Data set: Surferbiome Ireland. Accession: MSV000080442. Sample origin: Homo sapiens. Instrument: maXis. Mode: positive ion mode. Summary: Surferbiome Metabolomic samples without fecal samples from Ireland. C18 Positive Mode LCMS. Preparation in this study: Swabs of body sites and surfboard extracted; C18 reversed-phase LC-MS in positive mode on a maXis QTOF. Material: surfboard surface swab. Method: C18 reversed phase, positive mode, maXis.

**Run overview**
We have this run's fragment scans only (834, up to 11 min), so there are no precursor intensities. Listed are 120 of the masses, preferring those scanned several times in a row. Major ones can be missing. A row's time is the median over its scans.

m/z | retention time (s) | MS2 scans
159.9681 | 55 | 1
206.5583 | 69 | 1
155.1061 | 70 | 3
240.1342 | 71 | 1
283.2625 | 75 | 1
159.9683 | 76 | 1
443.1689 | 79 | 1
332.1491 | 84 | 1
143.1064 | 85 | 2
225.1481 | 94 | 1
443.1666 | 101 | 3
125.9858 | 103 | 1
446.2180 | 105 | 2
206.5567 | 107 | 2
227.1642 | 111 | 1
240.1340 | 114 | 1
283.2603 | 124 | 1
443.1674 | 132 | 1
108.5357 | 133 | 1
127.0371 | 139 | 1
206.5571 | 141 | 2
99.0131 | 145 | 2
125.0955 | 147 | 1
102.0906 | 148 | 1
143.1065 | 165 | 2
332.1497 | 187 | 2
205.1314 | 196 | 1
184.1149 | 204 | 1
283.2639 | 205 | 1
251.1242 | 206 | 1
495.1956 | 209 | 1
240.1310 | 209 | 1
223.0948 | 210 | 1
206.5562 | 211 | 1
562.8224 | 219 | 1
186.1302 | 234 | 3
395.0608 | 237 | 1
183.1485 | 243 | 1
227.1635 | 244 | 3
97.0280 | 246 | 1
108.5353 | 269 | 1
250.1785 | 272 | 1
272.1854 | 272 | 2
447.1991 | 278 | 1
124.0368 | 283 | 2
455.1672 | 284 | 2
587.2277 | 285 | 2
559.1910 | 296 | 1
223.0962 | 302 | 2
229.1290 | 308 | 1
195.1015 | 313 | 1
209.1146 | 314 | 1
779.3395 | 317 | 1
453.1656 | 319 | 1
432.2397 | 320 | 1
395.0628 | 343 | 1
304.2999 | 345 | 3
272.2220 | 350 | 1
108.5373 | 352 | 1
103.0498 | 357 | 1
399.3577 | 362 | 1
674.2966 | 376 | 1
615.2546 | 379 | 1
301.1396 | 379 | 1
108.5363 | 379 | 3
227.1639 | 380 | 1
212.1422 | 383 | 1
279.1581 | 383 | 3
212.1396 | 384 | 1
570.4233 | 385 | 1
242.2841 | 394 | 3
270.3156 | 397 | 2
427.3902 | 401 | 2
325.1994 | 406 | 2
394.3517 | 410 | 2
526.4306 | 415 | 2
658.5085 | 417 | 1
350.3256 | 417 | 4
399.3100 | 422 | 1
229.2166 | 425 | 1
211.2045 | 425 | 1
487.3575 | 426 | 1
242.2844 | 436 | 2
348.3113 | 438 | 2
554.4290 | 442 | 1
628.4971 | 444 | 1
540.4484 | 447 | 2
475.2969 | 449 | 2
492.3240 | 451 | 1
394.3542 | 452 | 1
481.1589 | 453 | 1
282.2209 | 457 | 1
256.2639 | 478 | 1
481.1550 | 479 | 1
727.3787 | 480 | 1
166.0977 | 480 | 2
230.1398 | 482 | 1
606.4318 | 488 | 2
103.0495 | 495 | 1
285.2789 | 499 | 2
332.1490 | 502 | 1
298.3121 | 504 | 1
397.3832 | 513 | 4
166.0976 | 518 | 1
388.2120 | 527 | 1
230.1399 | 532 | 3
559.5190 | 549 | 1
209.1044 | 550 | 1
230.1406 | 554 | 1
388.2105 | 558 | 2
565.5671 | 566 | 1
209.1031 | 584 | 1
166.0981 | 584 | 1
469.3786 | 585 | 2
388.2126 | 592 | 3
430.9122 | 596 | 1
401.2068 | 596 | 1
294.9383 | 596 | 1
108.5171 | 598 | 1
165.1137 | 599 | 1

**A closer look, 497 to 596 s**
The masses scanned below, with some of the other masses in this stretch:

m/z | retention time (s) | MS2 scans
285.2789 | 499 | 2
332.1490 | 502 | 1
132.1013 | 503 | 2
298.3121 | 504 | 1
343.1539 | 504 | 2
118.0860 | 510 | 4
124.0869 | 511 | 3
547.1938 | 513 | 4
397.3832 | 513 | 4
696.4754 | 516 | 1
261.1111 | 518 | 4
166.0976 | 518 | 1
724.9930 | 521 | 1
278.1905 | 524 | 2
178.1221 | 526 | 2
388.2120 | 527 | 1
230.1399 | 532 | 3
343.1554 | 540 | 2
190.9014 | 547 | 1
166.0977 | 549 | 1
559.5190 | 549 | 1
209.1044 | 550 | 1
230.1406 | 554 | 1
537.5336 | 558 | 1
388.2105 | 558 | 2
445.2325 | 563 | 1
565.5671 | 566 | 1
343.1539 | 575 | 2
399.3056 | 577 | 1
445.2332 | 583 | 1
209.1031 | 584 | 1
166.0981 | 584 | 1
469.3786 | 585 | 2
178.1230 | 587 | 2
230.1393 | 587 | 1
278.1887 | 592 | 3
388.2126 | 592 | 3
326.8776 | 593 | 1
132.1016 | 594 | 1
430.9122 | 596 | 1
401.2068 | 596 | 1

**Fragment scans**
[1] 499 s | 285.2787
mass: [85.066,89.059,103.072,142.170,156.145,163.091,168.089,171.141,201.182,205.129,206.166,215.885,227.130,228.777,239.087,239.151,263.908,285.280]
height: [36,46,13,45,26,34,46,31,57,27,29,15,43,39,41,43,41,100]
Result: Ion formula probably C18H37O2+. Some main peaks are unassigned, so the spectrum may be mixed.

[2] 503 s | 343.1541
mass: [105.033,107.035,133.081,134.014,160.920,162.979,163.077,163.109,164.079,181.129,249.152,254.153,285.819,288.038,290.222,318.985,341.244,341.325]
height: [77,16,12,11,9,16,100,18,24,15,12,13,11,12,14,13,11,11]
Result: The ion is C20H23O5+.

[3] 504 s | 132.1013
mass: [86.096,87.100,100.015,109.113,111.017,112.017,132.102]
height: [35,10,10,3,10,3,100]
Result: C6H14NO2+; most likely C6H13NO2 as [M+H]+. No structure assigned. Estimated probability 0.99. Class: Carboxylic acids and derivatives.
Assigned peaks: 86.096: C5H12N+ (loss of CH2O2); 132.102: C6H14NO2+ (precursor)
Ranked candidates for C6H13NO2 [M+H]+: Leucine, CC(C)CC(N)C(=O)O: 0.50; Isoleucine, CCC(C)C(N)C(=O)O: 0.10; not listed: 0.40

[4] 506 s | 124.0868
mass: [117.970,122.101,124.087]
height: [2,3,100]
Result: The ion is C6H10N3+. A better scan would help confirm this.

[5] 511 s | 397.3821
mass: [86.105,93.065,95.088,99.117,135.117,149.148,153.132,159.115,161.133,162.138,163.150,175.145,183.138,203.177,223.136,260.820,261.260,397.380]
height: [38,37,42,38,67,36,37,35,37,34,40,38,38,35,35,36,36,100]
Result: Small ions: 161.133 C12H17+, 135.117 C10H15+, 99.117 C7H15+.

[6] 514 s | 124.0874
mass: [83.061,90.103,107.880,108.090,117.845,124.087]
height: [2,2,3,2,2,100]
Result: Ion formula probably C6H10N3+.

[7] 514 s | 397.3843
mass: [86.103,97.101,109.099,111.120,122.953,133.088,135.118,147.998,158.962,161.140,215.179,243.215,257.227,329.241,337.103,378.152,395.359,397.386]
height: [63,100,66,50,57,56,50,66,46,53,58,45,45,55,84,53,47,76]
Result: Small ions: 161.140 C6H17N4O+, 97.101 C7H13+.

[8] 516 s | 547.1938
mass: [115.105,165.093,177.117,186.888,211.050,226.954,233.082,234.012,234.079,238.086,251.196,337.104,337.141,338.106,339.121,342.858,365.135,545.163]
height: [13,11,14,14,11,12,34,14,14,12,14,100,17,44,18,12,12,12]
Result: Not annotated.

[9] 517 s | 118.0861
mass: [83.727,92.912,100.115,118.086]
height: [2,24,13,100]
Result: Ion formula probably C5H12NO2+. A better scan would help confirm this.

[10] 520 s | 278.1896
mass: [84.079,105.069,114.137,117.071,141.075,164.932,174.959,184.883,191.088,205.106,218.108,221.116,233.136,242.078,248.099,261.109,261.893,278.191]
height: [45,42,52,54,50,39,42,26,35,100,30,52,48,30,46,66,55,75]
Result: Ion formula probably C20H24N+. A better scan would help confirm this. Some main peaks are unassigned, so the spectrum may be mixed.

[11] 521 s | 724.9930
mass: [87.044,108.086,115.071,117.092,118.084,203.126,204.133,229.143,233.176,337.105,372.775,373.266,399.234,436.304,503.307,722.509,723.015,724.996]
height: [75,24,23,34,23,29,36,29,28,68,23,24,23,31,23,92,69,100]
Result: Small ions: 117.092 C6H13O2+, 87.044 C4H7O2+.

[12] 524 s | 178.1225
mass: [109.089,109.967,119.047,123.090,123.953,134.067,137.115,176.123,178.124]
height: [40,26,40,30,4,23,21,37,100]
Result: Ion formula probably C11H16NO+. A better scan would help confirm this.

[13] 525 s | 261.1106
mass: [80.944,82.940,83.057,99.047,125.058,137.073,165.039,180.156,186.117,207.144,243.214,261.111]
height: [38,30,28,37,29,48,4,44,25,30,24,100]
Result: The ion is C13H18NaO4+. This ion alone may not settle the call.

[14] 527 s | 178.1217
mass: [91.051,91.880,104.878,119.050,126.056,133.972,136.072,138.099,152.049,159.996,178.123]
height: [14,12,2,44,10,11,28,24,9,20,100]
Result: Ion formula probably C11H16NO+. A better scan would help confirm this.

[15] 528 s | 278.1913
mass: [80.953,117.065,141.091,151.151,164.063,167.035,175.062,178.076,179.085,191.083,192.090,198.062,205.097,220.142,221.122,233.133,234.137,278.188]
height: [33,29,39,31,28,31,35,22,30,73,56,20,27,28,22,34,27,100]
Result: Losses from the precursor: C2H7N to 233.133.

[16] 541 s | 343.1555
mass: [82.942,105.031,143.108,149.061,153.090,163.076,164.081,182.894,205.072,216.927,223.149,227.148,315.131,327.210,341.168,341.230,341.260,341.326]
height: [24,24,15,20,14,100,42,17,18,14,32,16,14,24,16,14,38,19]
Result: Likely Di(propylene glycol) dibenzoate, CC(COCC(C)OC(=O)c1ccccc1)OC(=O)c1ccccc1 or a close isomer (C20H22O5, [M+H]+). Some main peaks are unassigned, so the spectrum may be mixed.

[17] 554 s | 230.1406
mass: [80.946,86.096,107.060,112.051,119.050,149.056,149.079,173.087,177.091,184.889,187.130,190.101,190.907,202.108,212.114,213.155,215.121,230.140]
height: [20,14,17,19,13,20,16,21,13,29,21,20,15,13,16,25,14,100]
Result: Ion formula probably C12H16N5+. This spectrum alone may not be enough to confirm it. Some main peaks are unassigned, so the spectrum may be mixed.

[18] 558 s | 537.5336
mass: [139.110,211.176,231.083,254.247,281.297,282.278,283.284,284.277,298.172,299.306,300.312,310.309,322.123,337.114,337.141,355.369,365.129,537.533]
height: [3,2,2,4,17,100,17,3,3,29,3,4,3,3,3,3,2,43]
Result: Tentatively N-[2-(hexadecanoylamino)ethyl]hexadecanamide, CCCCCCCCCCCCCCCC(=O)NCCNC(=O)CCCCCCCCCCCCCCC or a related isomer (C34H68N2O2, [M+H]+). Estimated probability 0.64.
Assigned peaks: 281.297: C18H37N2+; 282.278: C18H36NO+; 299.306: C18H39N2O+; 310.309: C20H40NO+; 537.533: C34H69N2O2+ (precursor)

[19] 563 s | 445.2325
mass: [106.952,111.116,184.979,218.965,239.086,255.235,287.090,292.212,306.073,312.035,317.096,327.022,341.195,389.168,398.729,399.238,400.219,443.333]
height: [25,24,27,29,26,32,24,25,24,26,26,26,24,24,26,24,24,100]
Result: Losses from the precursor: C4H8 to 389.168.

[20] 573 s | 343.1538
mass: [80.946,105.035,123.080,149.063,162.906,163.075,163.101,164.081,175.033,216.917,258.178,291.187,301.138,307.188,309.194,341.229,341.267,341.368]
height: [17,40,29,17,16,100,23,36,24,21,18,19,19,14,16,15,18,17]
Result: Tentatively Di(propylene glycol) dibenzoate, CC(COCC(C)OC(=O)c1ccccc1)OC(=O)c1ccccc1 or a related isomer (C20H22O5, [M+H]+). Some main peaks are unassigned, so the spectrum may be mixed.

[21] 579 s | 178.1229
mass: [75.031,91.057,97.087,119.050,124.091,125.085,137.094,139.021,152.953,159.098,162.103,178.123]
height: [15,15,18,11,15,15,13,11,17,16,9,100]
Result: Ion formula probably C11H16NO+.

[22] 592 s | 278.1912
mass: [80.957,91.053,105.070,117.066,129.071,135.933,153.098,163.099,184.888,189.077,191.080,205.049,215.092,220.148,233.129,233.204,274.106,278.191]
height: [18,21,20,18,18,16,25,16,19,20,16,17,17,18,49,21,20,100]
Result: The ion is C20H24N+. Some main peaks are unassigned, so the spectrum may be mixed.

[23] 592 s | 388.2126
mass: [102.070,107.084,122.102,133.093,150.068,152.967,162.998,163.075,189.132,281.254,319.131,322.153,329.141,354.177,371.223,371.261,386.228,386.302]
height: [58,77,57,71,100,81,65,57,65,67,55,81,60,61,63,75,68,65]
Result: Ion formula probably C22H30NO5+. Some main peaks are unassigned, so the spectrum may be mixed.

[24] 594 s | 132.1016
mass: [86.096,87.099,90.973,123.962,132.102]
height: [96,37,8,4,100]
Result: C6H14NO2+; most likely C6H13NO2 as [M+H]+. No structure assigned. Estimated probability 0.95.
Assigned peaks: 86.096: C5H12N+ (loss of CH2O2); 132.102: C6H14NO2+ (precursor)
Ranked candidates for C6H13NO2 [M+H]+: Leucine, CC(C)CC(N)C(=O)O: 0.26; not listed: 0.74

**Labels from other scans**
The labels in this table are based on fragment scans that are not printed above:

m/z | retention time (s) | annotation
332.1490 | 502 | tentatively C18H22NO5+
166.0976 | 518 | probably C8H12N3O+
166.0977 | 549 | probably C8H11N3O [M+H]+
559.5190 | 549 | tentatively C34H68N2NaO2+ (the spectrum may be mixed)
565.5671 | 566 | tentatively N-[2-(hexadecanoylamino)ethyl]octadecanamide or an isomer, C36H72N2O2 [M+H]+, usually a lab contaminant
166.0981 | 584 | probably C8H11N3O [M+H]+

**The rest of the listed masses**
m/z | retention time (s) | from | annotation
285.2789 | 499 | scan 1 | tentatively C18H37O2+ (the spectrum may be mixed)
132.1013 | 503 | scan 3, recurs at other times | probably C6H13NO2 [M+H]+ (perhaps background, or a peak's tail)
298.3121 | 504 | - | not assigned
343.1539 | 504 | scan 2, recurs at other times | probably C20H23O5+ (perhaps background, or a peak's tail)
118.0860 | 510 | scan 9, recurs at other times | tentatively C5H12NO2+ (perhaps background, or a peak's tail)
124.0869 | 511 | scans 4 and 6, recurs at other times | probably C6H10N3+ (perhaps background, or a peak's tail)
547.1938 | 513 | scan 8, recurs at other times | not assigned (perhaps background, or a peak's tail)
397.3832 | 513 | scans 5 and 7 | not assigned
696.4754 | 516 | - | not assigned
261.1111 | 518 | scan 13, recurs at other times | probably C13H18NaO4+ (perhaps background, or a peak's tail)
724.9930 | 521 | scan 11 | not assigned
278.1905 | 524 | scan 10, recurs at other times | tentatively C20H24N+ (the spectrum may be mixed) (perhaps background, or a peak's tail)
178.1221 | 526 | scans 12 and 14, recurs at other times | tentatively C11H16NO+ (perhaps background, or a peak's tail)
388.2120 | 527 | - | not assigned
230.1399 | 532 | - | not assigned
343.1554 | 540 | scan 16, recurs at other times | likely Di(propylene glycol) dibenzoate or an isomer, C20H22O5 [M+H]+ (the spectrum may be mixed), usually a lab contaminant (perhaps background, or a peak's tail)
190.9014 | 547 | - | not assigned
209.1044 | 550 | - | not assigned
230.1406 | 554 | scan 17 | tentatively C12H16N5+ (the spectrum may be mixed)
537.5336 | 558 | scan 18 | tentatively N-[2-(hexadecanoylamino)ethyl]hexadecanamide or an isomer, C34H68N2O2 [M+H]+, usually a lab contaminant
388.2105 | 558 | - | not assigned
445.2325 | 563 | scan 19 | not assigned
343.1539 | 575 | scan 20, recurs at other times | tentatively Di(propylene glycol) dibenzoate or an isomer, C20H22O5 [M+H]+ (the spectrum may be mixed), usually a lab contaminant (perhaps background, or a peak's tail)
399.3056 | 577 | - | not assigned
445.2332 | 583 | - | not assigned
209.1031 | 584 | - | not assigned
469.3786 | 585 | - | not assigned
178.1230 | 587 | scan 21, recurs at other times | tentatively C11H16NO+ (perhaps background, or a peak's tail)
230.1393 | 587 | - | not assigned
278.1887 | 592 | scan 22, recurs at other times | probably C20H24N+ (the spectrum may be mixed) (perhaps background, or a peak's tail)
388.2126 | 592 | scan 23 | tentatively C22H30NO5+ (the spectrum may be mixed)
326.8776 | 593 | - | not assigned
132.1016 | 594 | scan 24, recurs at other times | probably C6H13NO2 [M+H]+ (perhaps background, or a peak's tail)
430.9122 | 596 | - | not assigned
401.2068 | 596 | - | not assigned